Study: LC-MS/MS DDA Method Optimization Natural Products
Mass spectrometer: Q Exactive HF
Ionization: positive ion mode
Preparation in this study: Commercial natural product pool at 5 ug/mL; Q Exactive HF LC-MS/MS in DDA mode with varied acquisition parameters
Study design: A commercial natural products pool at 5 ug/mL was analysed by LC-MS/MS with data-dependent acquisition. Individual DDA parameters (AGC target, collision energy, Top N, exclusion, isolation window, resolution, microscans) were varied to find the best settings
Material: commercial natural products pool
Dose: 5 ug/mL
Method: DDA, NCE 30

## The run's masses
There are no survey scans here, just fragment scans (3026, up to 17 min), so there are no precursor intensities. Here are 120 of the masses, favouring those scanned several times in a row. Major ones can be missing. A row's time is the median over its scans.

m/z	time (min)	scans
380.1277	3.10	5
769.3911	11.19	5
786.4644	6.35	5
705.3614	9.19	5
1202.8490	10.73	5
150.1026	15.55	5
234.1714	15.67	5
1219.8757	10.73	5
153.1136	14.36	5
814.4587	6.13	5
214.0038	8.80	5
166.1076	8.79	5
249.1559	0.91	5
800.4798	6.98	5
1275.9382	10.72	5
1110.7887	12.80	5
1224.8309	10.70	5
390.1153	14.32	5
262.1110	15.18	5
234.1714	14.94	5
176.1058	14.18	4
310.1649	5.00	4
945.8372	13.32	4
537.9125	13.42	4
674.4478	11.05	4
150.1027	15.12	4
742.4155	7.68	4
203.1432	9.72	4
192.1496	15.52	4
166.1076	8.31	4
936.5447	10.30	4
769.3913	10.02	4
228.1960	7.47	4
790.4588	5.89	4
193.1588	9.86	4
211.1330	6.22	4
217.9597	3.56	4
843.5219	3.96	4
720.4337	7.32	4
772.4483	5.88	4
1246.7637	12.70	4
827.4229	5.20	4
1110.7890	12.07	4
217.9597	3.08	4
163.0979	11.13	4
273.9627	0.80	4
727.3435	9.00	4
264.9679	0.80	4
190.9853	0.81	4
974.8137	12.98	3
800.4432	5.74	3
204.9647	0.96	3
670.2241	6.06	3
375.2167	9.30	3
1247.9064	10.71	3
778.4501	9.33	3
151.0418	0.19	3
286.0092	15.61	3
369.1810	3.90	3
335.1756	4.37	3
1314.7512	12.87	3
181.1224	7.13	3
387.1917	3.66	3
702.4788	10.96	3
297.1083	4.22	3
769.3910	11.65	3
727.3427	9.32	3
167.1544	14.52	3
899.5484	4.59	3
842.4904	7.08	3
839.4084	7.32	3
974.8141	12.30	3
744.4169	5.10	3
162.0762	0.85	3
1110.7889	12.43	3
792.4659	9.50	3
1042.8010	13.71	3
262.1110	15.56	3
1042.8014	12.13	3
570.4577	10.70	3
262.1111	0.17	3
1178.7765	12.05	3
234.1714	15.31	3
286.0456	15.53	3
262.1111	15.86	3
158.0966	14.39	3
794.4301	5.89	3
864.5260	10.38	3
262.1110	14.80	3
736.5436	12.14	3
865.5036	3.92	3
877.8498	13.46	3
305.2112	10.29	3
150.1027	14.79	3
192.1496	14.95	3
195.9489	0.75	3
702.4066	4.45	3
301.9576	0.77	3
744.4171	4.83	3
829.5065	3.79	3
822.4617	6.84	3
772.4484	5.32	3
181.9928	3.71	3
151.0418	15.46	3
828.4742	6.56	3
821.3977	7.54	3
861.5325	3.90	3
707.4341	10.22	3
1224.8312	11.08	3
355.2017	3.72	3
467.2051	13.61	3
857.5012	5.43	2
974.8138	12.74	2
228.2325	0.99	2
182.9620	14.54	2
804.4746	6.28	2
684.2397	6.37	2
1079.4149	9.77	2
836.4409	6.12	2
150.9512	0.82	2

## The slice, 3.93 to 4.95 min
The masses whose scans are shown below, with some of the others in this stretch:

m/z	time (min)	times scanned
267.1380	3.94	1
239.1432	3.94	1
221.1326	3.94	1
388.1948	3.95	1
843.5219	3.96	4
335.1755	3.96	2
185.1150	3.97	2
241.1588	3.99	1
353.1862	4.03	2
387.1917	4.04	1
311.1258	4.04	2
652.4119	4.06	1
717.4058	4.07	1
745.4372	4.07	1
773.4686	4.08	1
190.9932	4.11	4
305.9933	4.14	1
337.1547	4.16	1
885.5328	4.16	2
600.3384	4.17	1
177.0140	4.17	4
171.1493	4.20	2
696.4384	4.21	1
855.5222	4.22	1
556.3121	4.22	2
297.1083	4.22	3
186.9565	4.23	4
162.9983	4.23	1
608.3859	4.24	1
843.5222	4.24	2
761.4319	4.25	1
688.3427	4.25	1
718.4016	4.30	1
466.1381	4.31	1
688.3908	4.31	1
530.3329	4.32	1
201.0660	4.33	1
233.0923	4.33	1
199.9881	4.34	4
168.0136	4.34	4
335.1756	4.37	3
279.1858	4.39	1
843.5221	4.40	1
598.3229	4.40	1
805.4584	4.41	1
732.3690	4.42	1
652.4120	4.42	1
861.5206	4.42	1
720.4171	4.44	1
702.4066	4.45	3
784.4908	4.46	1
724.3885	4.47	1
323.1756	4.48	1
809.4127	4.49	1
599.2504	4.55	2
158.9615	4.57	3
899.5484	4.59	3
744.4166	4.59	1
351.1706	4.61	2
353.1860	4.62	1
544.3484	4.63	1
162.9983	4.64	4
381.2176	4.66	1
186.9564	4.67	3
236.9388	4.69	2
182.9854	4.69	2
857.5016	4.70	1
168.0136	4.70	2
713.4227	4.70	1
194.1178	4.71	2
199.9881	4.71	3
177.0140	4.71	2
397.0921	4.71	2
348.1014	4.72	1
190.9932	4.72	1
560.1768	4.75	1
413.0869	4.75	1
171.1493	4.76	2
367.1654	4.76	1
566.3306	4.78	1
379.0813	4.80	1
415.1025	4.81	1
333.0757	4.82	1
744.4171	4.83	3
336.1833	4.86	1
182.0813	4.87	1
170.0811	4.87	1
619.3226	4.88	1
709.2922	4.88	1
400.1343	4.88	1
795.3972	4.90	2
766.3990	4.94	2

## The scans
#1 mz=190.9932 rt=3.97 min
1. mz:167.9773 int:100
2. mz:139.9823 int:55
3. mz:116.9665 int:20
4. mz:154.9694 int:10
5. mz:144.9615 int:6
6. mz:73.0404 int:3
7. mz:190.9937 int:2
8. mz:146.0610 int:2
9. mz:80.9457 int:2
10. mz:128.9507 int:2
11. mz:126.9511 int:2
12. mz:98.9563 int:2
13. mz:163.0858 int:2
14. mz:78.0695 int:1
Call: Likely inorganic or metal-containing ion.

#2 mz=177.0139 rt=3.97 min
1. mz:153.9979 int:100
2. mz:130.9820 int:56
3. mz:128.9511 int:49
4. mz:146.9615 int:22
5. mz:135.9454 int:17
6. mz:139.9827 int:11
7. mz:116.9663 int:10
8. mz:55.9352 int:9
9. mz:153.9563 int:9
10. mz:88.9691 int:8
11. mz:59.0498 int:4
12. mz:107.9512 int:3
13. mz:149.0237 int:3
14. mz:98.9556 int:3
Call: Likely inorganic or metal-containing ion.

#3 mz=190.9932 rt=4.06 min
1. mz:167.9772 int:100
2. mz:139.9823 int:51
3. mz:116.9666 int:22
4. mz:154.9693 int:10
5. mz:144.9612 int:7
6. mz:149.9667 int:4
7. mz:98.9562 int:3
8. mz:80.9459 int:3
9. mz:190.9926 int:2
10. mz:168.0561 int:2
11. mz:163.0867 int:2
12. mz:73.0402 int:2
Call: Likely inorganic or metal-containing ion.

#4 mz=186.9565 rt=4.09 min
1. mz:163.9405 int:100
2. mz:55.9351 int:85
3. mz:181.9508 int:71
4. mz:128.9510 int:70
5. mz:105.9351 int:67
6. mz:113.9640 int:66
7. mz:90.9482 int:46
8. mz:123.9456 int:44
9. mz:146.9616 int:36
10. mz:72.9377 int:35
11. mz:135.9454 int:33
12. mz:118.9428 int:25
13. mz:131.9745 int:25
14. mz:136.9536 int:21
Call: Likely inorganic or metal-containing ion.

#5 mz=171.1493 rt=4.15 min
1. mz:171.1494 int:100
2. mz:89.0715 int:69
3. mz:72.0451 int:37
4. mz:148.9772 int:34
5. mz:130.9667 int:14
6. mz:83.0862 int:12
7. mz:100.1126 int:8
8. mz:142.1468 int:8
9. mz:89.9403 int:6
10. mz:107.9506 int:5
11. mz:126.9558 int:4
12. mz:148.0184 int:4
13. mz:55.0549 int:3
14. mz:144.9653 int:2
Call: [M+H]+ of C9H18N2O; best candidate, uncertain: 3-Cyclohexyl-1,1-dimethylurea, CN(C)C(=O)NC1CCCCC1.
Peak assignments: 72.0451: C3H6NO+ loss of C6H13N; 83.0862: C6H11+ loss of C3H8N2O; 89.0715: C3H9N2O+ loss of C6H10; 100.1126: C6H14N+ loss of C3H5NO; 171.1494: C9H19N2O+ precursor
Possible structures for C9H18N2O [M+H]+ (probability): 3-Cyclohexyl-1,1-dimethylurea, CN(C)C(=O)NC1CCCCC1 (0.58); none of these (0.42)

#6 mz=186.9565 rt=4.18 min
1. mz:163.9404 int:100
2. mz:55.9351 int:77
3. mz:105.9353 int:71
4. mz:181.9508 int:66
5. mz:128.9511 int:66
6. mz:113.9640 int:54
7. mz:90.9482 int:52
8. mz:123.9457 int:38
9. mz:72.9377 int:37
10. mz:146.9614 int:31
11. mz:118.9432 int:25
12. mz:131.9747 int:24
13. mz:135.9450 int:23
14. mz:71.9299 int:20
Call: Likely inorganic or metal-containing ion.

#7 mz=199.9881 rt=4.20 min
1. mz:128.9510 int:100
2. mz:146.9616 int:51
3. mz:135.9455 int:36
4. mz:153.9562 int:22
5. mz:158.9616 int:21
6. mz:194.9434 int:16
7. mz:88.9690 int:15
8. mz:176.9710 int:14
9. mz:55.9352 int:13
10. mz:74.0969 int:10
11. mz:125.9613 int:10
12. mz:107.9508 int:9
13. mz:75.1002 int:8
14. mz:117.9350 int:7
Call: Likely inorganic or metal-containing ion.

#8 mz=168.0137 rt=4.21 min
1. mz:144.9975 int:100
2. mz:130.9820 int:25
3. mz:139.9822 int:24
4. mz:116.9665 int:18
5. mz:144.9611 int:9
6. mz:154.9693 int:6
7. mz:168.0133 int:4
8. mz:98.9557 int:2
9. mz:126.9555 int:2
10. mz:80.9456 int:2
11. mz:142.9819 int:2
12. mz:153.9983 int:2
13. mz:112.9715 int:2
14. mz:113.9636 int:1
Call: Likely inorganic or metal-containing ion.

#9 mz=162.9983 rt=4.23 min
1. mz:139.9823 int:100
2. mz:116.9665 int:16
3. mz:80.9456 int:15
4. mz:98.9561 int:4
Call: Likely inorganic or metal-containing ion.

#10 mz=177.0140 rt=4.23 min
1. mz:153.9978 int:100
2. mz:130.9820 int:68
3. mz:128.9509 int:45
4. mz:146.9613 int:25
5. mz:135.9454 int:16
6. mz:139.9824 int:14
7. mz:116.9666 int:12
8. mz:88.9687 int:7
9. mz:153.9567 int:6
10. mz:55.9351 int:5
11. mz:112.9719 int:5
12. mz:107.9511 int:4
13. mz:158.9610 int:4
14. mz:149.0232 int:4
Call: Likely inorganic or metal-containing ion.

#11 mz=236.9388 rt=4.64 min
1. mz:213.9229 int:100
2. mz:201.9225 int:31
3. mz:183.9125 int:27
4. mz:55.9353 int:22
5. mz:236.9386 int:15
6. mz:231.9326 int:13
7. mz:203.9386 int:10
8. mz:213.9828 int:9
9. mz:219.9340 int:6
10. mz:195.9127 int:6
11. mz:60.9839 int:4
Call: Likely inorganic or metal-containing ion.

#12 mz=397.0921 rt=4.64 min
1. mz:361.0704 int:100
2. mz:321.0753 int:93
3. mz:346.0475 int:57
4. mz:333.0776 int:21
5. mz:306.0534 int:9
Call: Ion formula C21H17O8+; adduct and structure open.
Peak assignments: 321.0753: C19H13O5+ loss of C2H4O3; 361.0704: C21H13O6+ loss of 2 H2O

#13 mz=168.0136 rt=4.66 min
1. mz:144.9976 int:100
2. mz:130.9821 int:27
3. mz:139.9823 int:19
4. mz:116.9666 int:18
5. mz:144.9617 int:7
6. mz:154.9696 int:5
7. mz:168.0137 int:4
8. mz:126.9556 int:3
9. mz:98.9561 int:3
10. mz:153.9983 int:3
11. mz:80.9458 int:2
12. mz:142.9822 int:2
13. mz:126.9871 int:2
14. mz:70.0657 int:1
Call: Likely inorganic or metal-containing ion.

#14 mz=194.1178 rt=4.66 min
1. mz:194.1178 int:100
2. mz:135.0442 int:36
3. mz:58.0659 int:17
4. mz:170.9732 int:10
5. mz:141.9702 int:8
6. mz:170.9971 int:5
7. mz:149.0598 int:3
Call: [M]+ of C11H16NO2; best candidate, uncertain: (4-carboxyphenyl)methyl-trimethylazanium, C[N+](C)(C)Cc1ccc(C(=O)O)cc1.
Peak assignments: 58.0659: C3H8N+; 135.0442: C8H7O2+ loss of C3H9N; 149.0598: C9H9O2+ loss of C2H7N; 194.1178: C11H16NO2+ precursor
Possible structures for C11H16NO2 [M]+ (probability): (4-carboxyphenyl)methyl-trimethylazanium, C[N+](C)(C)Cc1ccc(C(=O)O)cc1 (0.54); (3-carboxyphenyl)methyl-trimethylazanium, C[N+](C)(C)Cc1cccc(C(=O)O)c1 (0.06); none of these (0.40)

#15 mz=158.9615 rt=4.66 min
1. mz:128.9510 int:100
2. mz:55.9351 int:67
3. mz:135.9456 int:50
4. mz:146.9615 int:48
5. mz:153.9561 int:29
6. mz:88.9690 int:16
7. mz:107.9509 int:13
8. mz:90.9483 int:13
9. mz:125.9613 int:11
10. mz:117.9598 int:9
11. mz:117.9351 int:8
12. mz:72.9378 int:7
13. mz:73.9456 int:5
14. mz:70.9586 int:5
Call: Likely salt cluster ion.

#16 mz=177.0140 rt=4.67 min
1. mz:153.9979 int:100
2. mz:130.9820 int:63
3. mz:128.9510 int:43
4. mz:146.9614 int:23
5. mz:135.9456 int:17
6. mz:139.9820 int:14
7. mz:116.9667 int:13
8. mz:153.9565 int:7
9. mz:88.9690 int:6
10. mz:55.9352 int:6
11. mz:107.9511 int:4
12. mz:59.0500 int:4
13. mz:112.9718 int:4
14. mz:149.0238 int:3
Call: Likely inorganic or metal-containing ion.

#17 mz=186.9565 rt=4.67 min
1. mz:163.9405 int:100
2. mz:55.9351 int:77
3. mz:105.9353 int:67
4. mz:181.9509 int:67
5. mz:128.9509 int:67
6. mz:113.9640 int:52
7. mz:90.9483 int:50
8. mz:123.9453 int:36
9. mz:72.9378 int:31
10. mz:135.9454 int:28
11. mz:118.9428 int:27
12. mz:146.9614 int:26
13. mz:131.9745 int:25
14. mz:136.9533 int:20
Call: Likely inorganic or metal-containing ion.

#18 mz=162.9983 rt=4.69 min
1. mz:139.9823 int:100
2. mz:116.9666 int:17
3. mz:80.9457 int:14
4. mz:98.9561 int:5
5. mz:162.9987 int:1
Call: Likely inorganic or metal-containing ion.

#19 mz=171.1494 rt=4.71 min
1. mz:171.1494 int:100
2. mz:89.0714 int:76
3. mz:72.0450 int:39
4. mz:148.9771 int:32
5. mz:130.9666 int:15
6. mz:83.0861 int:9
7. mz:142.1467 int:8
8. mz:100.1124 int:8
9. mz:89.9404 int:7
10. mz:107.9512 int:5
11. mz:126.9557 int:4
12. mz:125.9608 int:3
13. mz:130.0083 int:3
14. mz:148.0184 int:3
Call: [M+H]+ of C9H18N2O; best candidate, uncertain: 3-Cyclohexyl-1,1-dimethylurea, CN(C)C(=O)NC1CCCCC1.
Peak assignments: 72.0450: C3H6NO+ loss of C6H13N; 83.0861: C6H11+ loss of C3H8N2O; 89.0714: C3H9N2O+ loss of C6H10; 100.1124: C6H14N+ loss of C3H5NO; 171.1494: C9H19N2O+ precursor
Possible structures for C9H18N2O [M+H]+ (probability): 3-Cyclohexyl-1,1-dimethylurea, CN(C)C(=O)NC1CCCCC1 (0.58); none of these (0.42)

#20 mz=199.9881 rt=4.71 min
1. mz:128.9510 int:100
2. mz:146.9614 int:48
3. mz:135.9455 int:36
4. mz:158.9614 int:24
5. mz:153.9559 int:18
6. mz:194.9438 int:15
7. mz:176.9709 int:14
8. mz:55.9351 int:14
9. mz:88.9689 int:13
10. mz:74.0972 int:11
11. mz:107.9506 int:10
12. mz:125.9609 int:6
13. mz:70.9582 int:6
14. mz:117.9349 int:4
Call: Likely inorganic or metal-containing ion.

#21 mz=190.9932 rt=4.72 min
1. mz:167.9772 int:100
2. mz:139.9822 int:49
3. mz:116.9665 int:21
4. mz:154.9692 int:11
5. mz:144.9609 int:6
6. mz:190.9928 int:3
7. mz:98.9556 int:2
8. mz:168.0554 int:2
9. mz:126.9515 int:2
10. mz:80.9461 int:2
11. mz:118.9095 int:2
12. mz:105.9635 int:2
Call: Likely inorganic or metal-containing ion.

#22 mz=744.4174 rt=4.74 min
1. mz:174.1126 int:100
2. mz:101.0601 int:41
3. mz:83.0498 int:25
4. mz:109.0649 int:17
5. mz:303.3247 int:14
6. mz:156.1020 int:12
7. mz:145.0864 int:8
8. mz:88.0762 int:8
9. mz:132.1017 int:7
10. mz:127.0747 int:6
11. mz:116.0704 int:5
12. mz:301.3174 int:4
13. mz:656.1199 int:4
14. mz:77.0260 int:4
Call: [M+H]+ of C37H61NO14; a weak lead is COC1C(OC(C)=O)CC(=O)OC(C)CC=CC=CC(O)C(C)CC(CC=O)C1OC1OC(C)C(OC2CC(C)(O)C(O)C(C)O2)C(N(C)C)C1O or something close to it. Class: Organooxygen compounds.
Peak assignments: 83.0498: C5H7O+; 88.0762: C4H10NO+; 101.0601: C5H9O2+; 109.0649: C7H9O+; 116.0704: C5H10NO2+; 127.0747: C7H11O2+; 132.1017: C6H14NO2+; 145.0864: C7H13O3+; 156.1020: C8H14NO2+; 174.1126: C8H16NO3+
Possible structures for C37H61NO14 [M+H]+ (probability): COC1C(OC(C)=O)CC(=O)OC(C)CC=CC=CC(O)C(C)CC(CC=O)C1OC1OC(C)C(OC2CC(C)(O)C(O)C(C)O2)C(N(C)C)C1O (0.35); COC1C(O)CC(=O)OC(C)CC=CC=CC(OC(C)=O)C(C)CC(CC=O)C1OC1OC(C)C(OC2CC(C)(O)C(O)C(C)O2)C(N(C)C)C1O (0.17); none of these (0.48)

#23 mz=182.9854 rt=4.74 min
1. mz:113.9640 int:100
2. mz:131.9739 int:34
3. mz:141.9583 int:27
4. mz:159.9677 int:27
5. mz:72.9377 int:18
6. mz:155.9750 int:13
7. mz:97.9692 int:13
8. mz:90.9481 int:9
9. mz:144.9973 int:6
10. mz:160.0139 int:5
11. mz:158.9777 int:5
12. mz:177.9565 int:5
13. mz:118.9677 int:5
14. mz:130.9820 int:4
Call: Likely inorganic or metal-containing ion.

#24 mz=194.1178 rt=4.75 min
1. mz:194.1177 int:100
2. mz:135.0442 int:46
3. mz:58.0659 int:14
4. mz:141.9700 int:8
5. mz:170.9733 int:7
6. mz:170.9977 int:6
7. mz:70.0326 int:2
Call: [M]+ of C11H16NO2; best candidate, uncertain: (4-carboxyphenyl)methyl-trimethylazanium, C[N+](C)(C)Cc1ccc(C(=O)O)cc1.
Peak assignments: 58.0659: C3H8N+; 135.0442: C8H7O2+ loss of C3H9N; 194.1177: C11H16NO2+ precursor
Possible structures for C11H16NO2 [M]+ (probability): (4-carboxyphenyl)methyl-trimethylazanium, C[N+](C)(C)Cc1ccc(C(=O)O)cc1 (0.55); (3-carboxyphenyl)methyl-trimethylazanium, C[N+](C)(C)Cc1cccc(C(=O)O)c1 (0.06); none of these (0.39)

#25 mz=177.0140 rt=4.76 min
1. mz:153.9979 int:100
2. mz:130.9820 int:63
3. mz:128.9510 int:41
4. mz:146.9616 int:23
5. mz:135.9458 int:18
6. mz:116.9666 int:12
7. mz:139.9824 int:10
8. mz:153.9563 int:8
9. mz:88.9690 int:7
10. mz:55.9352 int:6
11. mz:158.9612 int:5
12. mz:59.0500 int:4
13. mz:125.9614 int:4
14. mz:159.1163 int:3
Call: Likely inorganic or metal-containing ion.

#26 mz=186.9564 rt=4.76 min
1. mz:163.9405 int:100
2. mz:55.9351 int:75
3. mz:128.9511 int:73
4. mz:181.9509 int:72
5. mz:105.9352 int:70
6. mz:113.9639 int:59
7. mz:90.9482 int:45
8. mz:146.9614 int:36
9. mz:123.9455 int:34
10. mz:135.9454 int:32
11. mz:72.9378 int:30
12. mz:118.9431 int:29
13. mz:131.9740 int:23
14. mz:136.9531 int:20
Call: Likely inorganic or metal-containing ion.

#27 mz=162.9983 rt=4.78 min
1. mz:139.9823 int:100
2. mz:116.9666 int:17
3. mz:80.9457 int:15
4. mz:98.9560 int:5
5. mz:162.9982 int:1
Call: Likely inorganic or metal-containing ion.

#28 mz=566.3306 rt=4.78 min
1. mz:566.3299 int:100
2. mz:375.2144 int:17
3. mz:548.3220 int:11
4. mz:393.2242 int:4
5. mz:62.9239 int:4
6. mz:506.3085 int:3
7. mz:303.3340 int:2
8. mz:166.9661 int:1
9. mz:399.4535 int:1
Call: C28H49NNaO9+; most likely C28H49NO9 as [M+Na]+. No structure assigned.
Peak assignments: 375.2144: C20H32NaO5+; 393.2242: C20H34NaO6+; 506.3085: C26H45NNaO7+ loss of C2H4O2; 566.3299: C28H49NNaO9+ precursor

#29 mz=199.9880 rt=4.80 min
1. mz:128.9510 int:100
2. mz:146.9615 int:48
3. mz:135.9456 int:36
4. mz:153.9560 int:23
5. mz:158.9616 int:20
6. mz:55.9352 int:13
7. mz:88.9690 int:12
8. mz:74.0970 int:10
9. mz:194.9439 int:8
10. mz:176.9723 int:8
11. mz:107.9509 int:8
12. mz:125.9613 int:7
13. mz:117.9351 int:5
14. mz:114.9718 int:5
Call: Likely inorganic or metal-containing ion.

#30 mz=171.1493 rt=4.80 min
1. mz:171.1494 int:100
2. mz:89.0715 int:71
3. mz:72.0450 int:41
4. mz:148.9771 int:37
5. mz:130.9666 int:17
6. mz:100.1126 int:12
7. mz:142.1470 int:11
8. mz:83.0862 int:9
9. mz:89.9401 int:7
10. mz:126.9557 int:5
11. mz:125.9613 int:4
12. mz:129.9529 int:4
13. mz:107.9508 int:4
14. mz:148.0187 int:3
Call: [M+H]+ of C9H18N2O; best candidate, uncertain: 3-Cyclohexyl-1,1-dimethylurea, CN(C)C(=O)NC1CCCCC1.
Peak assignments: 72.0450: C3H6NO+ loss of C6H13N; 83.0862: C6H11+ loss of C3H8N2O; 89.0715: C3H9N2O+ loss of C6H10; 100.1126: C6H14N+ loss of C3H5NO; 171.1494: C9H19N2O+ precursor
Possible structures for C9H18N2O [M+H]+ (probability): 3-Cyclohexyl-1,1-dimethylurea, CN(C)C(=O)NC1CCCCC1 (0.58); none of these (0.42)

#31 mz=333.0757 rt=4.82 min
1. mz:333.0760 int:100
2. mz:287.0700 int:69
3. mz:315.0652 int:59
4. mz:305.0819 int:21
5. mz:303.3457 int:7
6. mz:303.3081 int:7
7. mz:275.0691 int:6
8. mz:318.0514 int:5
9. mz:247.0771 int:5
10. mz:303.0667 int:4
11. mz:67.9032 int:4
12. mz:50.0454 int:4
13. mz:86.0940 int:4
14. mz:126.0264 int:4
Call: Ion formula C20H13O5+; adduct and structure open.
Peak assignments: 287.0700: C19H11O3+ loss of CH2O2; 305.0819: C19H13O4+ loss of CO; 315.0652: C20H11O4+ loss of H2O; 333.0760: C20H13O5+ precursor

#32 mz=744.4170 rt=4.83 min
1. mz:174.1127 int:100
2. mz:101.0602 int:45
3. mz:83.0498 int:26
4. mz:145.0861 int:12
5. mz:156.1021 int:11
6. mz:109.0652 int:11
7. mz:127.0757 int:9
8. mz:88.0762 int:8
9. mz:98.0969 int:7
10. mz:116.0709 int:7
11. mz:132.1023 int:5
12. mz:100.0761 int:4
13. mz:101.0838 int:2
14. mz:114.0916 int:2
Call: [M+H]+ of C37H61NO14; a weak lead is COC1C(OC(C)=O)CC(=O)OC(C)CC=CC=CC(O)C(C)CC(CC=O)C1OC1OC(C)C(OC2CC(C)(O)C(O)C(C)O2)C(N(C)C)C1O or something close to it. Class: Organooxygen compounds.
Peak assignments: 83.0498: C5H7O+; 88.0762: C4H10NO+; 98.0969: C6H12N+; 101.0602: C5H9O2+; 109.0652: C7H9O+; 116.0709: C5H10NO2+; 127.0757: C7H11O2+; 132.1023: C6H14NO2+; 145.0861: C7H13O3+; 156.1021: C8H14NO2+; 174.1127: C8H16NO3+
Possible structures for C37H61NO14 [M+H]+ (probability): COC1C(OC(C)=O)CC(=O)OC(C)CC=CC=CC(O)C(C)CC(CC=O)C1OC1OC(C)C(OC2CC(C)(O)C(O)C(C)O2)C(N(C)C)C1O (0.35); COC1C(O)CC(=O)OC(C)CC=CC=CC(OC(C)=O)C(C)CC(CC=O)C1OC1OC(C)C(OC2CC(C)(O)C(O)C(C)O2)C(N(C)C)C1O (0.17); none of these (0.48)

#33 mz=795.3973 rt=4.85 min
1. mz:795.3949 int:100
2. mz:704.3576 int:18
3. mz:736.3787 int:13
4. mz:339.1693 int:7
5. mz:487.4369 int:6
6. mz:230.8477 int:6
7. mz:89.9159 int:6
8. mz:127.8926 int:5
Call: Tentative composition C45H55N4O9+. This scan alone may not settle the call.

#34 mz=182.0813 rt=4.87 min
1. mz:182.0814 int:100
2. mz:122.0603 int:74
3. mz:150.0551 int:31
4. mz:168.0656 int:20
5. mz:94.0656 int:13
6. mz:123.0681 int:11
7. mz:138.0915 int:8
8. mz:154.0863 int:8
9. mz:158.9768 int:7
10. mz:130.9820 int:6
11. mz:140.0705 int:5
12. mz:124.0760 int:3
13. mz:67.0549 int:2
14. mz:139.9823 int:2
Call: Ion formula C9H12NO3+; adduct and structure open.
Peak assignments: 94.0656: C6H8N+ loss of C3H4O3; 122.0603: C7H8NO+ loss of C2H4O2; 123.0681: C7H9NO+•; 124.0760: C7H10NO+ loss of C2H2O2; 138.0915: C8H12NO+ loss of CO2; 140.0705: C7H10NO2+ loss of C2H2O; 150.0551: C8H8NO2+ loss of CH4O; 154.0863: C8H12NO2+ loss of CO; 168.0656: C8H10NO3+ loss of CH2; 182.0814: C9H12NO3+ precursor

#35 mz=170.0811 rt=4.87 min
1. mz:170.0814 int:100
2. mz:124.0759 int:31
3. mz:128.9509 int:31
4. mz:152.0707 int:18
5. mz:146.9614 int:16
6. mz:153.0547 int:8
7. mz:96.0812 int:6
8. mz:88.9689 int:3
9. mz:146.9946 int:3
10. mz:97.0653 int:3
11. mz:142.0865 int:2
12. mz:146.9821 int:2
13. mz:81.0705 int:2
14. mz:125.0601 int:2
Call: Ion formula C8H12NO3+; adduct and structure open.
Peak assignments: 81.0705: C6H9+ loss of C2H3NO3; 96.0812: C6H10N+ loss of C2H2O3; 97.0653: C6H9O+ loss of C2H3NO2; 124.0759: C7H10NO+ loss of CH2O2; 125.0601: C7H9O2+ loss of CH3NO; 142.0865: C7H12NO2+ loss of CO; 152.0707: C8H10NO2+ loss of H2O; 153.0547: C8H9O3+ loss of NH3; 170.0814: C8H12NO3+ precursor

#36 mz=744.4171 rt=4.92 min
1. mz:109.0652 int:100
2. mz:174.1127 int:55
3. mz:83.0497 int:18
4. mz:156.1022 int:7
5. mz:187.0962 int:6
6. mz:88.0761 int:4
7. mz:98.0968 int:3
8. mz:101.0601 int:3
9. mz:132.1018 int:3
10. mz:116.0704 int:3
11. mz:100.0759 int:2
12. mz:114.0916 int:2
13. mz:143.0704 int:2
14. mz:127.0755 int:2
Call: [M+H]+ of C37H61NO14; best candidate, uncertain: Leucomycin A9, COC1C(O)CC(=O)OC(C)CC=CC=CC(O)C(C)CC(CC=O)C1OC1OC(C)C(OC2CC(C)(O)C(OC(C)=O)C(C)O2)C(N(C)C)C1O. Class: Organooxygen compounds.
Peak assignments: 83.0497: C5H7O+; 109.0652: C7H9O+; 156.1022: C8H14NO2+; 174.1127: C8H16NO3+; 187.0962: C9H15O4+
Possible structures for C37H61NO14 [M+H]+ (probability): Leucomycin A9, COC1C(O)CC(=O)OC(C)CC=CC=CC(O)C(C)CC(CC=O)C1OC1OC(C)C(OC2CC(C)(O)C(OC(C)=O)C(C)O2)C(N(C)C)C1O (0.69); COC1C(OC(C)=O)CC(=O)OC(C)CC=CC=CC(O)C(C)CC(CC=O)C1OC1OC(C)C(OC2CC(C)(O)C(O)C(C)O2)C(N(C)C)C1O (0.04); none of these (0.27)

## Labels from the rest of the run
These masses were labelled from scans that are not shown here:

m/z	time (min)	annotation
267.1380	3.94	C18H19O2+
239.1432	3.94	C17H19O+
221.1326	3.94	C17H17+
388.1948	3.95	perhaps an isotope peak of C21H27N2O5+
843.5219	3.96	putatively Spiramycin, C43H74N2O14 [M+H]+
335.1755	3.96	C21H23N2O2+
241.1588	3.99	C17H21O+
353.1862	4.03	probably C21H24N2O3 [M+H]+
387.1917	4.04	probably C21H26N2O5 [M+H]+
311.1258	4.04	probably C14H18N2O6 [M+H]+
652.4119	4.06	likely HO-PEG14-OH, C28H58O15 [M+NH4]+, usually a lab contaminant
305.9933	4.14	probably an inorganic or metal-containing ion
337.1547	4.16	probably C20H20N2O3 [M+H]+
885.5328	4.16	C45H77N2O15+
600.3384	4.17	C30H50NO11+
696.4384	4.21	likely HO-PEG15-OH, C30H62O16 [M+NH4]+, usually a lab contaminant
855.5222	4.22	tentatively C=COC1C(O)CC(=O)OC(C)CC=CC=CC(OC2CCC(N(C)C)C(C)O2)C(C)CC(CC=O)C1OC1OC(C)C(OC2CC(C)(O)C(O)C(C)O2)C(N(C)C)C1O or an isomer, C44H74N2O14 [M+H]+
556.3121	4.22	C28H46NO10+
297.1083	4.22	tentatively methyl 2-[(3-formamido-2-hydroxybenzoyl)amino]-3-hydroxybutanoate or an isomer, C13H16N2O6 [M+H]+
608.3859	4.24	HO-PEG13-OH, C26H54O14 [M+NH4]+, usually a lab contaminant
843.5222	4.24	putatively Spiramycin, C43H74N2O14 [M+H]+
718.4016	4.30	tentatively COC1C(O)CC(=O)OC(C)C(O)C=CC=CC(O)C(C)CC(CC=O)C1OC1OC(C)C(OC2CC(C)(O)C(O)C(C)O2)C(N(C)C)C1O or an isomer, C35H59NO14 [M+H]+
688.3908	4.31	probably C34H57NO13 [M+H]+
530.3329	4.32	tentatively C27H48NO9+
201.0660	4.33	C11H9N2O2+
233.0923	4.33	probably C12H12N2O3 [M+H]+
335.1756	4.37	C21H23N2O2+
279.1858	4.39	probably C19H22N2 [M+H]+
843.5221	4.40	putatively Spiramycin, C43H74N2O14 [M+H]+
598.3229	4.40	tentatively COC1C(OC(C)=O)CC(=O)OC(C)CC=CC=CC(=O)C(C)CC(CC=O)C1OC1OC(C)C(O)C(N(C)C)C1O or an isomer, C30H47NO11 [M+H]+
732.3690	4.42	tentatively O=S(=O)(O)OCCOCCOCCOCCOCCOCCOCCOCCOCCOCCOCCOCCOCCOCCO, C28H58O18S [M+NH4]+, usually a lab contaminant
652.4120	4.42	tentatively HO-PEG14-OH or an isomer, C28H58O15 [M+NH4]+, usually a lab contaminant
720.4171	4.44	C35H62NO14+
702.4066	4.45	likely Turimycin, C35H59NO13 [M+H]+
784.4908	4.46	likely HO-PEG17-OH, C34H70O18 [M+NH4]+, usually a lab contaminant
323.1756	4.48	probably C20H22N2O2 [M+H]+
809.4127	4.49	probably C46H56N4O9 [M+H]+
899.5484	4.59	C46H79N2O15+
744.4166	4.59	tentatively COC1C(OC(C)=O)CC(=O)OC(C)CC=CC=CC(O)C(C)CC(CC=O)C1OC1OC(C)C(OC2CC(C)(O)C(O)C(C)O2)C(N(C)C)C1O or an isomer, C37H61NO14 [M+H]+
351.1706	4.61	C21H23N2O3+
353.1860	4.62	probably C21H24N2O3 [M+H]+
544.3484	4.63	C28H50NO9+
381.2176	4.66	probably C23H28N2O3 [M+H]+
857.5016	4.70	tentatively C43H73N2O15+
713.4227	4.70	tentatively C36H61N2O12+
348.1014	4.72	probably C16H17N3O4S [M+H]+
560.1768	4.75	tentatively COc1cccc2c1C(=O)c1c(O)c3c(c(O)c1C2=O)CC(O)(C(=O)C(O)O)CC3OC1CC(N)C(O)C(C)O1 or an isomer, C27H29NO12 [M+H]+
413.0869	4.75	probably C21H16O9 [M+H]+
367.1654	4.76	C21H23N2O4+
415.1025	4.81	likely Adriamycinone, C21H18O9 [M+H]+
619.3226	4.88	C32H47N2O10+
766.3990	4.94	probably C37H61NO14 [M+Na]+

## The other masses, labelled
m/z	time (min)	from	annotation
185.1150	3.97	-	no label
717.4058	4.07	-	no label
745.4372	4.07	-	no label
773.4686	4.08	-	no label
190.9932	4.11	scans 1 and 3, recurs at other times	probably an inorganic or metal-containing ion (perhaps background, or a peak's tail)
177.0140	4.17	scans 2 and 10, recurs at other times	probably an inorganic or metal-containing ion (perhaps background, or a peak's tail)
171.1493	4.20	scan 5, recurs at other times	tentatively 3-Cyclohexyl-1,1-dimethylurea, C9H18N2O [M+H]+ (perhaps background, or a peak's tail)
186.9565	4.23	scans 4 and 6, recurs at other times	probably an inorganic or metal-containing ion (perhaps background, or a peak's tail)
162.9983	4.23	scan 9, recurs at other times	probably an inorganic or metal-containing ion (perhaps background, or a peak's tail)
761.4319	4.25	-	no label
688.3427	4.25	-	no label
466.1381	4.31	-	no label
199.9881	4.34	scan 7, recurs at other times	probably an inorganic or metal-containing ion (perhaps background, or a peak's tail)
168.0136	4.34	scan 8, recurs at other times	probably an inorganic or metal-containing ion (perhaps background, or a peak's tail)
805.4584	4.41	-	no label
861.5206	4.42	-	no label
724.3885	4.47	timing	probably [M+Na]+ of the molecule that gives 702.4066 (likely Turimycin)
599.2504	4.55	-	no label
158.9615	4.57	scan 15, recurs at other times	probably a salt cluster ion (perhaps background, or a peak's tail)
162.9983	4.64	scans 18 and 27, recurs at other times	probably an inorganic or metal-containing ion (perhaps background, or a peak's tail)
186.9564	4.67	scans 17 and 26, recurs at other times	probably an inorganic or metal-containing ion (perhaps background, or a peak's tail)
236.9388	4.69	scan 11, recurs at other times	probably an inorganic or metal-containing ion (perhaps background, or a peak's tail)
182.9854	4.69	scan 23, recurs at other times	probably an inorganic or metal-containing ion (perhaps background, or a peak's tail)
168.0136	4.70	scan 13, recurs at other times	probably an inorganic or metal-containing ion (perhaps background, or a peak's tail)
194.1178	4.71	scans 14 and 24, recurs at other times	tentatively (4-carboxyphenyl)methyl-trimethylazanium, C11H16NO2 [M]+, usually a lab contaminant (perhaps background, or a peak's tail)
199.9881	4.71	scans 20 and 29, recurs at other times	probably an inorganic or metal-containing ion (perhaps background, or a peak's tail)
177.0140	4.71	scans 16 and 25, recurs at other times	probably an inorganic or metal-containing ion (perhaps background, or a peak's tail)
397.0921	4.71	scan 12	C21H17O8+
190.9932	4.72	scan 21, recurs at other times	probably an inorganic or metal-containing ion (perhaps background, or a peak's tail)
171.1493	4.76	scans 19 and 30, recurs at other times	tentatively 3-Cyclohexyl-1,1-dimethylurea, C9H18N2O [M+H]+ (perhaps background, or a peak's tail)
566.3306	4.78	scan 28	probably C28H49NO9 [M+Na]+
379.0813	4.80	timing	probably [M+H-2H2O]+ of the molecule that gives 415.1025 (likely Adriamycinone)
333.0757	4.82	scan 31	C20H13O5+
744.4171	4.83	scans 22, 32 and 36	tentatively COC1C(OC(C)=O)CC(=O)OC(C)CC=CC=CC(O)C(C)CC(CC=O)C1OC1OC(C)C(OC2CC(C)(O)C(O)C(C)O2)C(N(C)C)C1O or an isomer, C37H61NO14 [M+H]+
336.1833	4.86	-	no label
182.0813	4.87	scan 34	C9H12NO3+
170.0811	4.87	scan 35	C8H12NO3+
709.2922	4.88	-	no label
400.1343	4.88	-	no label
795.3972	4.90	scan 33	tentatively C45H55N4O9+

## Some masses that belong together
- At 4.45 min, 2 masses probably come from one molecule, likely Turimycin (C35H59NO13): 702.4066 [M+H]+ and 724.3885 [M+Na]+.
- At 4.81 min, 2 masses probably come from one molecule, likely Adriamycinone (C21H18O9): 415.1025 [M+H]+ and 379.0813 [M+H-2H2O]+.